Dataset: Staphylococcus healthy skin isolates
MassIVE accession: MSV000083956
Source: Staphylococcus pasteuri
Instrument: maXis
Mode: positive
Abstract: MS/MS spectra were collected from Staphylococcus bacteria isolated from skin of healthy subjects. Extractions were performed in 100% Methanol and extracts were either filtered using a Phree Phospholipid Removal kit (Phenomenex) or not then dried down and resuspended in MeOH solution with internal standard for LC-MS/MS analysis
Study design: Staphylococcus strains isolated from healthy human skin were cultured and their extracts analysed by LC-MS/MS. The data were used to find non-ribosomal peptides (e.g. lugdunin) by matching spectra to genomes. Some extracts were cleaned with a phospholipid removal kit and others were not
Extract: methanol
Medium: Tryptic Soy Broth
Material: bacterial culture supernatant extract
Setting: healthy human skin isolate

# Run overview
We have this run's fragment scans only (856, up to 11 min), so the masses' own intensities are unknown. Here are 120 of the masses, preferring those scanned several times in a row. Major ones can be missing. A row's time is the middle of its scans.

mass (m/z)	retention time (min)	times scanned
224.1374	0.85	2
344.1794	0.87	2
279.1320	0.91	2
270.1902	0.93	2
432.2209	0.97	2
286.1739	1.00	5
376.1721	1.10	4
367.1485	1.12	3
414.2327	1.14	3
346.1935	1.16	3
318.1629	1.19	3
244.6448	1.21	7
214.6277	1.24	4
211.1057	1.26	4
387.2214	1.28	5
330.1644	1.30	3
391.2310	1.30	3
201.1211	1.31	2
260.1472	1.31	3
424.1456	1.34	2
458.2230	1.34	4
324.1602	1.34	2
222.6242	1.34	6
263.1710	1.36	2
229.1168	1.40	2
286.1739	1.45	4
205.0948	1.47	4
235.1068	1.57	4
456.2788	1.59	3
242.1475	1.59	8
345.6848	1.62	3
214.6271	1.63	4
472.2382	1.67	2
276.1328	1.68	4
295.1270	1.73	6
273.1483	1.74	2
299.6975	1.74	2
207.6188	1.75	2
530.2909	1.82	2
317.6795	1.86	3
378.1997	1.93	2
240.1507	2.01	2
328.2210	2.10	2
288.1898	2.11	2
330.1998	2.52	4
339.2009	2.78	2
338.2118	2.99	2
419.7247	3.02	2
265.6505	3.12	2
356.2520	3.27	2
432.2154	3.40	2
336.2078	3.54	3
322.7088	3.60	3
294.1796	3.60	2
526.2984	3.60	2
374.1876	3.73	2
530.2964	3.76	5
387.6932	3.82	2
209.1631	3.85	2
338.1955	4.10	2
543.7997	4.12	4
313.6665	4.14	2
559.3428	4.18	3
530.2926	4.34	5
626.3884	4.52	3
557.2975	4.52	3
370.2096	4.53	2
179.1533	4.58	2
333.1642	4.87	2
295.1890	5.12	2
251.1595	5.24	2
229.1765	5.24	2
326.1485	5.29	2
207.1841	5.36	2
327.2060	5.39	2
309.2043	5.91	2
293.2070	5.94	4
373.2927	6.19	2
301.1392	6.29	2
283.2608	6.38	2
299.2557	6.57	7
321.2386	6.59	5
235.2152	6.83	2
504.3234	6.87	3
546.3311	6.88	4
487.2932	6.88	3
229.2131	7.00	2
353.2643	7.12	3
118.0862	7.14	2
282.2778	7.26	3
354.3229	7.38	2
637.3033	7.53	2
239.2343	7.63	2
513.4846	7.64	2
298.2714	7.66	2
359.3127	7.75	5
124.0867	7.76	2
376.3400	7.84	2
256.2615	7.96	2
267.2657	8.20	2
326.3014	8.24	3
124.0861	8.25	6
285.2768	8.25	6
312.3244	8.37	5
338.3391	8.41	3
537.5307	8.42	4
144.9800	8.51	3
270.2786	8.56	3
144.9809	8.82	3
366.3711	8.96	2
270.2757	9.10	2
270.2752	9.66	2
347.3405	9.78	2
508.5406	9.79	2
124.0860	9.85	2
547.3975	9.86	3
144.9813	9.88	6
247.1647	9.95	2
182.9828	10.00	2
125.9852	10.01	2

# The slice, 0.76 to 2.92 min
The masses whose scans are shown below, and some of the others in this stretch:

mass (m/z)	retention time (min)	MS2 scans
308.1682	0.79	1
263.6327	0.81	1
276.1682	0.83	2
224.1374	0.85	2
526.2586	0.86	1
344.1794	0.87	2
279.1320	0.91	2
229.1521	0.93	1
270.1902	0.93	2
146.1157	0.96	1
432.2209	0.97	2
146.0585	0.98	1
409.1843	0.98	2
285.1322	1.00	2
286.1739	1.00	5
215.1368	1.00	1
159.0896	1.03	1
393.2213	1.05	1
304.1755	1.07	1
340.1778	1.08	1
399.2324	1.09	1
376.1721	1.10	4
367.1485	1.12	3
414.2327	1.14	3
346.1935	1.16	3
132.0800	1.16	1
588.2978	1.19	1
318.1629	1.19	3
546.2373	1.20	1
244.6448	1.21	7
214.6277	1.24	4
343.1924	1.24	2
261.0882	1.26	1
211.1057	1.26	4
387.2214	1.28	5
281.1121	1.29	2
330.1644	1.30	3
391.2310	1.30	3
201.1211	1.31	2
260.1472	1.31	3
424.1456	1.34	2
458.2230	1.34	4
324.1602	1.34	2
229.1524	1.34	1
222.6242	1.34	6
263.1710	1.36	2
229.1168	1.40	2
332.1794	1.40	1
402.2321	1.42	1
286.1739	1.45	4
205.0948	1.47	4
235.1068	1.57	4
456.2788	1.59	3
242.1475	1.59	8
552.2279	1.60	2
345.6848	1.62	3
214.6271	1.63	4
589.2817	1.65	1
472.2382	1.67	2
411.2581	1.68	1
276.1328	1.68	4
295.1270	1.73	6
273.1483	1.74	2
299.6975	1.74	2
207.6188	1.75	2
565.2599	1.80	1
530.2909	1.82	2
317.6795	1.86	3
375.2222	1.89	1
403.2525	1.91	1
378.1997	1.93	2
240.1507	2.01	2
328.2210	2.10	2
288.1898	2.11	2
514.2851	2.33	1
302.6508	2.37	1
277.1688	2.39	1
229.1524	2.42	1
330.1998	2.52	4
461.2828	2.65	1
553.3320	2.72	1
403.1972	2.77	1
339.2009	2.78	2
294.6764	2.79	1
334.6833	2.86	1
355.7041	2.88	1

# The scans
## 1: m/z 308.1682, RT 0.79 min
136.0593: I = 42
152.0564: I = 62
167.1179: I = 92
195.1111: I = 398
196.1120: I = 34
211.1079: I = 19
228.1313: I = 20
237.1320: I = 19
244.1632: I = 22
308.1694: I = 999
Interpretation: Best ion formula, uncertain: C14H22N5O3+. A better scan would help confirm this.
Peaks:
- 152.0564 C5H6N5O+
- 167.1179 C9H15N2O+
- 211.1079 C10H15N2O3+
- 228.1313 C10H18N3O3+
- 237.1320 C11H17N4O2+
- 308.1694 C14H22N5O3+ precursor

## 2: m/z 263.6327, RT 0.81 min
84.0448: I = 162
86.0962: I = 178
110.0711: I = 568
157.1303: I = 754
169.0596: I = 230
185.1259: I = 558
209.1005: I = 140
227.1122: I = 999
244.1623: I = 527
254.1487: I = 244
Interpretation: No formula scored well. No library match.

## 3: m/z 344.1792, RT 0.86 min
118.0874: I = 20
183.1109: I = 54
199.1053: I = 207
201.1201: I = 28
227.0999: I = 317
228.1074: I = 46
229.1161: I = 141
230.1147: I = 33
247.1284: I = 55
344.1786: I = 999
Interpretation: Tentatively Pro-Glu-Val, CC(C)C(NC(=O)C(CCC(=O)O)NC(=O)C1CCCN1)C(=O)O or a related isomer (C15H25N3O6, [M+H]+).
Peaks:
- 118.0874 C5H12NO2+
- 183.1109 C9H15N2O2+
- 199.1053 C9H15N2O3+
- 227.0999 C10H15N2O4+
- 229.1161 C10H17N2O4+
- 247.1284 C10H19N2O5+
- 344.1786 C15H26N3O6+ precursor

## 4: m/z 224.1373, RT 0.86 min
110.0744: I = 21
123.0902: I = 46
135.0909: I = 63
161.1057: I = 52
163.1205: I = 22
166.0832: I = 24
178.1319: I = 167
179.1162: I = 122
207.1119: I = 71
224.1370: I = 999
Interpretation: C11H18N3O2+; most likely C11H17N3O2 as [M+H]+. No structure assigned.
Peaks:
- 123.0902 C7H11N2+
- 135.0909 C8H11N2+
- 161.1057 C10H13N2+
- 178.1319 C10H16N3+
- 179.1162 C10H15N2O+
- 207.1119 C11H15N2O2+
- 224.1370 C11H18N3O2+ precursor

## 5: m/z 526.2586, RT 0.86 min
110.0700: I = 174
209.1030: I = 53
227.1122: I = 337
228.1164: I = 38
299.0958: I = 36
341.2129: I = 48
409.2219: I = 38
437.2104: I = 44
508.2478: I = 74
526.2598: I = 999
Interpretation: Tentatively CC(C)CC(NC(=O)CNC(=O)C(N)CCC(=O)O)C(=O)NC(Cc1cnc[nH]1)C(=O)NC(C)C(=O)O or a related isomer (C22H35N7O8, [M+H]+).
Chance of each structure for C22H35N7O8 [M+H]+:
- 0.24 CC(C)CC(NC(=O)CNC(=O)C(N)CCC(=O)O)C(=O)NC(Cc1cnc[nH]1)C(=O)NC(C)C(=O)O
- 0.03 CCC(C)C(NC(=O)CNC(=O)C(N)CCC(=O)O)C(=O)NC(Cc1cnc[nH]1)C(=O)NC(C)C(=O)O (in silico)
- 0.73 none of these
Peaks:
- 110.0700 C5H8N3+
- 437.2104 C19H29N6O6+
- 508.2478 C22H34N7O7+
- 526.2598 C22H36N7O8+ precursor

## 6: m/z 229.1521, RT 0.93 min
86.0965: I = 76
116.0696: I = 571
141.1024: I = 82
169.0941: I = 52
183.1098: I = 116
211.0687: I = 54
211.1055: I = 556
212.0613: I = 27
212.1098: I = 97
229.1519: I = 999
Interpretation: Composition C11H21N2O3+; not identified further. A better scan would help confirm this.

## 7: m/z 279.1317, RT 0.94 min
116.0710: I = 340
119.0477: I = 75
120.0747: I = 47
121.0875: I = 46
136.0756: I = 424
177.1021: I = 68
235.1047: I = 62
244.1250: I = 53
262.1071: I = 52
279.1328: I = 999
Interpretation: Tentatively tyrosyl-proline, NC(Cc1ccc(O)cc1)C(=O)N1CCCC1C(=O)O or a related isomer (C14H18N2O4, [M+H]+). Likely class: Carboxylic acids and derivatives.
Chance of each structure for C14H18N2O4 [M+H]+:
- 0.43 tyrosyl-proline, NC(Cc1ccc(O)cc1)C(=O)N1CCCC1C(=O)O
- 0.57 none of these
Peaks:
- 116.0710 C5H10NO2+
- 119.0477 C8H7O+
- 121.0875 C5H13O3+
- 136.0756 C8H10NO+
- 177.1021 C10H13N2O+
- 235.1047 C12H15N2O3+
- 262.1071 C14H16NO4+
- 279.1328 C14H19N2O4+ precursor

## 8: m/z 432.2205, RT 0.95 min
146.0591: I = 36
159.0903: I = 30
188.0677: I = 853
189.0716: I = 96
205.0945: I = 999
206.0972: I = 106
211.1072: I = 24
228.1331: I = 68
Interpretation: Tentatively CC(C)CC(NC(=O)C(N)CC(N)=O)C(=O)NC(Cc1c[nH]c2ccccc12)C(=O)O or a related isomer (C21H29N5O5, [M+H]+). Likely class: Polypeptides.
Chance of each structure for C21H29N5O5 [M+H]+:
- 0.23 CC(C)CC(NC(=O)C(N)CC(N)=O)C(=O)NC(Cc1c[nH]c2ccccc12)C(=O)O
- 0.07 CCC(C)C(NC(=O)C(N)CC(N)=O)C(=O)NC(Cc1c[nH]c2ccccc12)C(=O)O
- 0.70 none of these
Peaks:
- 228.1331 C10H18N3O3+

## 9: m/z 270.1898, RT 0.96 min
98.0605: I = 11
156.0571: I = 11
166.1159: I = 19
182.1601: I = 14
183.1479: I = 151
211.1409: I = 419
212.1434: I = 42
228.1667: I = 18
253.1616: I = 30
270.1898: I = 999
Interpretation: Tentatively cyclo(L-Leu-Arg), CC(C)CC1NC(=O)C(CCCNC(=N)N)NC1=O or a related isomer (C12H23N5O2, [M+H]+).
Chance of each structure for C12H23N5O2 [M+H]+:
- 0.36 cyclo(L-Leu-Arg), CC(C)CC1NC(=O)C(CCCNC(=N)N)NC1=O
- 0.08 CCC(C)C1NC(=O)C(CCCNC(=N)N)NC1=O (in silico)
- 0.56 none of these
Peaks:
- 183.1479 C10H19N2O+
- 270.1898 C12H24N5O2+ precursor

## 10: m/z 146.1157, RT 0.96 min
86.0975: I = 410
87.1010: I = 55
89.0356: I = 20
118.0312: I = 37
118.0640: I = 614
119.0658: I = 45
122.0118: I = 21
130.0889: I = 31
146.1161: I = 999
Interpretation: Composition C7H16NO2+; not identified further.

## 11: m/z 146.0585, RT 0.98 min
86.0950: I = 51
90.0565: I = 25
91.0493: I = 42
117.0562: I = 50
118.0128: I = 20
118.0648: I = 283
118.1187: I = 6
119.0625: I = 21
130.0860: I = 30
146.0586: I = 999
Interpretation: Composition C9H8NO+; not identified further. A better scan would help confirm this.
Peaks:
- 118.0648 C8H8N+
- 146.0586 C9H8NO+ precursor

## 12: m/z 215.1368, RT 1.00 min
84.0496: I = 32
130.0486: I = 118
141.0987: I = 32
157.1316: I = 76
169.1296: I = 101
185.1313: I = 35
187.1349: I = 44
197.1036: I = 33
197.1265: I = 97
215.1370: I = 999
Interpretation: C10H19N2O3+; most likely C10H18N2O3 as [M+H]+. No structure assigned. A better scan would help confirm this.
Peaks:
- 130.0486 C5H8NO3+
- 157.1316 C8H17N2O+
- 197.1265 C10H17N2O2+
- 215.1370 C10H19N2O3+ precursor

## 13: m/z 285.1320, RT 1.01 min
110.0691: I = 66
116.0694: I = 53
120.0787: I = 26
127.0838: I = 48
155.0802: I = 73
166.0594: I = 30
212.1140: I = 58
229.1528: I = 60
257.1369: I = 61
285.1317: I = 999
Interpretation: Losses from the precursor: CO to 257.1369. Small ions: 116.0694 C5H10NO2+. No formula scored well. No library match.

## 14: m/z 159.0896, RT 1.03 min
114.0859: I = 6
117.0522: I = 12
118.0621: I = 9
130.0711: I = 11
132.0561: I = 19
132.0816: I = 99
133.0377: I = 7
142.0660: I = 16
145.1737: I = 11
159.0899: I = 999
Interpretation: Best ion formula, uncertain: C10H11N2+. A better scan would help confirm this.
Chance of each structure for C10H10N2 [M+H]+:
- 0.12 1,2,3,4-tetrahydropyrrolo[2,3-b]indole, c1ccc2c3c([nH]c2c1)NCC3
- 0.88 none of these
Peaks:
- 132.0816 C9H10N+
- 142.0660 C10H8N+
- 159.0899 C10H11N2+ precursor

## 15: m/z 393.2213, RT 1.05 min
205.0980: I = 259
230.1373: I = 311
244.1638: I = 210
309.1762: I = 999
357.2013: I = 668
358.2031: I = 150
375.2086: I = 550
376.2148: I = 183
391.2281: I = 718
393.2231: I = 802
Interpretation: Best ion formula, uncertain: C17H33N2O8+. A better scan would help confirm this.
Peaks:
- 205.0980 C11H13N2O2+
- 230.1373 C11H20NO4+
- 357.2013 C17H29N2O6+
- 375.2086 C17H31N2O7+
- 393.2231 C17H33N2O8+ precursor

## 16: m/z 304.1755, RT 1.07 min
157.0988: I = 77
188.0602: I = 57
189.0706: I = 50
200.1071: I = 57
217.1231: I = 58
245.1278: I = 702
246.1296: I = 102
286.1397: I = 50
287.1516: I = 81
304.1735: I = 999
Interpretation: Tentatively N=C(N)NCCCC1NC(=O)C(Cc2ccccc2)NC1=O or a related isomer (C15H21N5O2, [M+H]+). A better scan would help confirm this.
Peaks:
- 157.0988 C7H13N2O2+
- 200.1071 C13H14NO+
- 245.1278 C14H17N2O2+
- 287.1516 C15H19N4O2+
- 304.1735 C15H22N5O2+ precursor

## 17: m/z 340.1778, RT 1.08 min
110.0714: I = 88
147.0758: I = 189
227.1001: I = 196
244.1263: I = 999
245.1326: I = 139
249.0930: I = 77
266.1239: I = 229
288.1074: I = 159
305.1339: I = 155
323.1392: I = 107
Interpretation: Best ion formula, uncertain: C18H22N5O2+. A better scan would help confirm this. Much of the strong signal is not assigned to this ion.

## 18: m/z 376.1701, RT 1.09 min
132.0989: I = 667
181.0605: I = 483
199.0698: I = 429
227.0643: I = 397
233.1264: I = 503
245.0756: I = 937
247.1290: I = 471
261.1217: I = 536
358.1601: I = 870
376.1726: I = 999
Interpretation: C15H26N3O8+; most likely C15H25N3O8 as [M+H]+. No structure assigned. A better scan would help confirm this.
Peaks:
- 181.0605 C8H9N2O3+
- 199.0698 C8H11N2O4+
- 227.0643 C9H11N2O5+
- 233.1264 C13H17N2O2+
- 245.0756 C9H13N2O6+
- 247.1290 C10H19N2O5+
- 261.1217 C14H17N2O3+
- 358.1601 C15H24N3O7+
- 376.1726 C15H26N3O8+ precursor

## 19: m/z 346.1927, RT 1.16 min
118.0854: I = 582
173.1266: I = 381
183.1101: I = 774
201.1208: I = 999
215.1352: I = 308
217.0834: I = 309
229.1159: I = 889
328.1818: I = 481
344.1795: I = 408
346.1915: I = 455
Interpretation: C15H28N3O6+; most likely C15H27N3O6 as [M+H]+. No structure assigned.
Chance of each structure for C15H27N3O6 [M+H]+:
- 0.36 Glu-Val-Val, CC(C)C(NC(=O)C(NC(=O)C(N)CCC(=O)O)C(C)C)C(=O)O
- 0.64 none of these
Peaks:
- 118.0854 C5H12NO2+
- 173.1266 C8H17N2O2+
- 201.1208 C9H17N2O3+
- 229.1159 C10H17N2O4+

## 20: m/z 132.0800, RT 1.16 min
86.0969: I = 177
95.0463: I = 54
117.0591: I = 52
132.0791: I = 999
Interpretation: Composition C9H10N+; not identified further. A better scan would help confirm this.

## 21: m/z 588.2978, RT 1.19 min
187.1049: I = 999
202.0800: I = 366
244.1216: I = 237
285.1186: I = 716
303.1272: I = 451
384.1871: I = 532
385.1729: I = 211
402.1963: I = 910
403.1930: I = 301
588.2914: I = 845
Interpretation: Best ion formula, uncertain: C24H42N7O10+.
Peaks:
- 244.1216 C12H14N5O+
- 588.2914 C24H42N7O10+ precursor

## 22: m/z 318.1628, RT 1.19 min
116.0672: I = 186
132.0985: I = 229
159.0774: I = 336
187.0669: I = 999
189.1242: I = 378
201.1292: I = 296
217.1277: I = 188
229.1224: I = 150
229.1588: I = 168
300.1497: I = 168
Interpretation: Best ion formula, uncertain: C13H24N3O6+. A better scan would help confirm this.

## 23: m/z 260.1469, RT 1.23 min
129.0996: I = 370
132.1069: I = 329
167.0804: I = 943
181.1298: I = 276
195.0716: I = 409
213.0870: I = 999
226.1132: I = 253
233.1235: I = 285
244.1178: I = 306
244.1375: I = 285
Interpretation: Best ion formula, uncertain: C12H22NO5+. A better scan would help confirm this. Much of the strong signal is not assigned to this ion.

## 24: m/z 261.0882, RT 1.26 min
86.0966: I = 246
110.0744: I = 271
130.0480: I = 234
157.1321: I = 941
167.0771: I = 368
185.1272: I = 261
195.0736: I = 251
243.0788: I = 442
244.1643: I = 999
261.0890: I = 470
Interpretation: Best ion formula, uncertain: C10H17N2O4S+. A better scan would help confirm this.
Peaks:
- 86.0966 C5H12N+
- 130.0480 C5H8NO3+
- 157.1321 C8H17N2O+
- 185.1272 C9H17N2O2+
- 243.0788 C10H15N2O3S+
- 261.0890 C10H17N2O4S+ precursor

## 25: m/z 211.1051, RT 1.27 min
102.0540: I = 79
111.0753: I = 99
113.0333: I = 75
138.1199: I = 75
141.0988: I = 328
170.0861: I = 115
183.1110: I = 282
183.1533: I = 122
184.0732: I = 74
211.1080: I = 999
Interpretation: Best ion formula, uncertain: C10H15N2O3+. A better scan would help confirm this.

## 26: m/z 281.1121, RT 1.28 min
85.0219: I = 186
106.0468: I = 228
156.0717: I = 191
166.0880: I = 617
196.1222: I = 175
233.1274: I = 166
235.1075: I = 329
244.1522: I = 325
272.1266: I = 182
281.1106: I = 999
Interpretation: Composition C13H17N2O5+; not identified further. A better scan would help confirm this.

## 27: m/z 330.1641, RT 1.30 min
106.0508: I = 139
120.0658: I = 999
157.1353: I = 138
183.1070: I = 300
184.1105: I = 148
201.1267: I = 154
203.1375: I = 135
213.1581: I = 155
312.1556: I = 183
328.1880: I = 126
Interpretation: Best ion formula, uncertain: C14H24N3O6+. A better scan would help confirm this.
Peaks:
- 106.0508 C3H8NO3+
- 120.0658 C4H10NO3+
- 203.1375 C9H19N2O3+
- 213.1581 C11H21N2O2+
- 312.1556 C14H22N3O5+

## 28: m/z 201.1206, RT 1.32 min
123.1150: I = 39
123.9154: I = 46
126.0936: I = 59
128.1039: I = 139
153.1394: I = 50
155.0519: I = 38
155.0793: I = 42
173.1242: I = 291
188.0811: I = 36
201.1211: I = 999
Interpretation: Composition C9H17N2O3+; not identified further. A better scan would help confirm this.

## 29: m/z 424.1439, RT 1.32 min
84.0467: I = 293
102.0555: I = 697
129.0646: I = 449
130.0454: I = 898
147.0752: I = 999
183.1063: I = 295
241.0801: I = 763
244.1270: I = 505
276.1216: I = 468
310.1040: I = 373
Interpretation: Small ions: 102.0555 C4H8NO2+. No formula scored well. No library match.

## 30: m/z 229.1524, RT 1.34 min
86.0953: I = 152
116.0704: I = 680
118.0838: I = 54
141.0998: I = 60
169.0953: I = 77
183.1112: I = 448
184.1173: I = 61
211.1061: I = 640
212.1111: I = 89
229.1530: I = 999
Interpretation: C11H21N2O3+; most likely C11H20N2O3 as [M+H]+. No structure assigned. Likely class: Carboxylic acids and derivatives. A better scan would help confirm this.
Chance of each structure for C11H20N2O3 [M+H]+:
- 0.25 Leucylproline, CC(C)CC(N)C(=O)N1CCCC1C(=O)O
- 0.12 H-Ile-Pro-OH, CCC(C)C(N)C(=O)N1CCCC1C(=O)O
- 0.63 none of these
Peaks:
- 86.0953 C5H12N+
- 116.0704 C5H10NO2+
- 169.0953 C8H13N2O2+
- 183.1112 C9H15N2O2+
- 229.1530 C11H21N2O3+ precursor

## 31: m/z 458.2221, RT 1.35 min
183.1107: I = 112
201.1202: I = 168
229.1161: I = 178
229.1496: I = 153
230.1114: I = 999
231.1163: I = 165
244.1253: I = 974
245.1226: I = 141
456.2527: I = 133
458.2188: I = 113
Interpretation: C19H32N5O8+; most likely C19H31N5O8 as [M+H]+. No structure assigned.
Chance of each structure for C19H31N5O8 [M+H]+:
- 0.16 CC(C)C(NC(=O)C(N)CCC(=O)O)C(=O)N1CCCC1C(=O)NC(CC(N)=O)C(=O)O (in silico)
- 0.84 none of these
Peaks:
- 244.1253 C5H18N5O6+
- 245.1226 C9H17N4O4+
- 458.2188 C19H32N5O8+ precursor

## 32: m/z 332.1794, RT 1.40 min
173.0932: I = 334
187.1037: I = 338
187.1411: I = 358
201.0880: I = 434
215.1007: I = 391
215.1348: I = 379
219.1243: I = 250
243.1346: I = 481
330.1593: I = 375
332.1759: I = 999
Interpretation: No formula scored well. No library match.

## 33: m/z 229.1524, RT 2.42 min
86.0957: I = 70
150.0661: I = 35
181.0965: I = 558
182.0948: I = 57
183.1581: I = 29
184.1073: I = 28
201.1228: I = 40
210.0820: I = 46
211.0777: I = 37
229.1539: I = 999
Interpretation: Small ions: 86.0957 C5H12N+. Tentative formulas, best first: C11H21N2O3+, score 0.34. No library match.

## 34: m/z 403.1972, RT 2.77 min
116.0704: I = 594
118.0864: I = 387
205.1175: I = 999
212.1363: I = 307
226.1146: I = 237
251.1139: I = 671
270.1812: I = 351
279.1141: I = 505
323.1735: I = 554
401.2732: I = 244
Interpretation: Small ions: 118.0864 C5H12NO2+, 116.0704 C5H10NO2+. No formula scored well. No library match.

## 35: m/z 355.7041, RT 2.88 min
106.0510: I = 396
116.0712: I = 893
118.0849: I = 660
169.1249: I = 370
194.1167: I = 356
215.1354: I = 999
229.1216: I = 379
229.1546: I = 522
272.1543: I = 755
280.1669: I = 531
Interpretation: Small ions: 118.0849 C5H12NO2+, 116.0712 C5H10NO2+. No formula scored well. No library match.

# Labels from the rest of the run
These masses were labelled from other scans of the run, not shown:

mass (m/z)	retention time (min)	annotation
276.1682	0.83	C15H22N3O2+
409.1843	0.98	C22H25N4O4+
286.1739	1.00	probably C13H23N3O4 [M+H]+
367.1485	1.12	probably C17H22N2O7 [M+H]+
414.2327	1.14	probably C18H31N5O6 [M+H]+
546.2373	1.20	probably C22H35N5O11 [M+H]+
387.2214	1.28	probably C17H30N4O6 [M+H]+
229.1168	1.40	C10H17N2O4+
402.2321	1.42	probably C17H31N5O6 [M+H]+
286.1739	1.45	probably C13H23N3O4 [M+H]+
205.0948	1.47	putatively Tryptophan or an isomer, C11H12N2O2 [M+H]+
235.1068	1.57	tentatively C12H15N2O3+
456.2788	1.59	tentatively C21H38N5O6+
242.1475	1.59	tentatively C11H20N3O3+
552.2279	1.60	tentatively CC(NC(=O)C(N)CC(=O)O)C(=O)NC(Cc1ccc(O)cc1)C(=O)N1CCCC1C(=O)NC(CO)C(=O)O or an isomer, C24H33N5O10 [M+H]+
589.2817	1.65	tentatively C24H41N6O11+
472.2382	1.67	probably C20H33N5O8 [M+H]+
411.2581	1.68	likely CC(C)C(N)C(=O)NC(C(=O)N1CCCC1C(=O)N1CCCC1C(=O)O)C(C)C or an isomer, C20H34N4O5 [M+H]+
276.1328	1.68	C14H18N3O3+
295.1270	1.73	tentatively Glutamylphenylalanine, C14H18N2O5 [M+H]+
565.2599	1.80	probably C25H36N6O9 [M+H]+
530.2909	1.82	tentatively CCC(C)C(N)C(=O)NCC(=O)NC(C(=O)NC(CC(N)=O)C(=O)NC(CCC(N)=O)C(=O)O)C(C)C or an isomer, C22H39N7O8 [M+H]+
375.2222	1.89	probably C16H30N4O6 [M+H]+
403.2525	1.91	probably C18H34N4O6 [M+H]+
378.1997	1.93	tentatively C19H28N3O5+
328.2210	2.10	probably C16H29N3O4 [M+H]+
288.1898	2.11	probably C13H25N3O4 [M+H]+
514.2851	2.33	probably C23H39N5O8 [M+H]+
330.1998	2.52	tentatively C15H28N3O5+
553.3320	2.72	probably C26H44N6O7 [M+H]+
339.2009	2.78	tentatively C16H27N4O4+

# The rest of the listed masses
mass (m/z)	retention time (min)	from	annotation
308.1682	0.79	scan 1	tentatively C14H22N5O3+
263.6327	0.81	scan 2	unknown
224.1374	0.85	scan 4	probably C11H17N3O2 [M+H]+
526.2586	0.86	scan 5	tentatively CC(C)CC(NC(=O)CNC(=O)C(N)CCC(=O)O)C(=O)NC(Cc1cnc[nH]1)C(=O)NC(C)C(=O)O or an isomer, C22H35N7O8 [M+H]+
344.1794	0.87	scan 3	tentatively Pro-Glu-Val or an isomer, C15H25N3O6 [M+H]+
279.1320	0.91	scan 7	tentatively tyrosyl-proline or an isomer, C14H18N2O4 [M+H]+
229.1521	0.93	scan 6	probably C11H21N2O3+
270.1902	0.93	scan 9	tentatively cyclo(L-Leu-Arg) or an isomer, C12H23N5O2 [M+H]+
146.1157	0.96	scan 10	probably C7H16NO2+
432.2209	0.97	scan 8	tentatively CC(C)CC(NC(=O)C(N)CC(N)=O)C(=O)NC(Cc1c[nH]c2ccccc12)C(=O)O or an isomer, C21H29N5O5 [M+H]+
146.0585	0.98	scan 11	probably C9H8NO+
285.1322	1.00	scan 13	unknown
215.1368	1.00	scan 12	probably C10H18N2O3 [M+H]+
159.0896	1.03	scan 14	tentatively C10H11N2+
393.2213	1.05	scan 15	tentatively C17H33N2O8+
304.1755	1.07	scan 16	tentatively N=C(N)NCCCC1NC(=O)C(Cc2ccccc2)NC1=O or an isomer, C15H21N5O2 [M+H]+
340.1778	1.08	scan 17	tentatively C18H22N5O2+ (the spectrum may be mixed)
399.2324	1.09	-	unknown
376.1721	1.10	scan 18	probably C15H25N3O8 [M+H]+
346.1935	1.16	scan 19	probably C15H27N3O6 [M+H]+
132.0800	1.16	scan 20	probably C9H10N+
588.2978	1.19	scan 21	tentatively C24H42N7O10+
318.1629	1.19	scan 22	tentatively C13H24N3O6+
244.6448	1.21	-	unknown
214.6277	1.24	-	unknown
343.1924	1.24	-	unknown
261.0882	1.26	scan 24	tentatively C10H17N2O4S+
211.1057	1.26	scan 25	tentatively C10H15N2O3+
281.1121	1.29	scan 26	probably C13H17N2O5+
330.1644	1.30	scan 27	tentatively C14H24N3O6+
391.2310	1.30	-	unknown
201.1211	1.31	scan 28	probably C9H17N2O3+
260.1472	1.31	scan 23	tentatively C12H22NO5+ (the spectrum may be mixed)
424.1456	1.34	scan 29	unknown
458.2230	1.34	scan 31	probably C19H31N5O8 [M+H]+
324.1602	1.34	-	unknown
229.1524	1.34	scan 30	probably C11H20N2O3 [M+H]+
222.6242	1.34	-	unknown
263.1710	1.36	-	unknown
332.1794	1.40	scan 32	unknown
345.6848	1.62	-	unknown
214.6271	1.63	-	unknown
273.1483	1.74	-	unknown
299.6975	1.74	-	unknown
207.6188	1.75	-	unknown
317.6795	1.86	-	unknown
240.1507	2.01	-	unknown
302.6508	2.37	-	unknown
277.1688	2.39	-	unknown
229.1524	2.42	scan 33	unknown
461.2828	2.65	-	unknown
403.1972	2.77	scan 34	unknown
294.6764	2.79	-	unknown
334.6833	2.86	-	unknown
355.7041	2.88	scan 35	unknown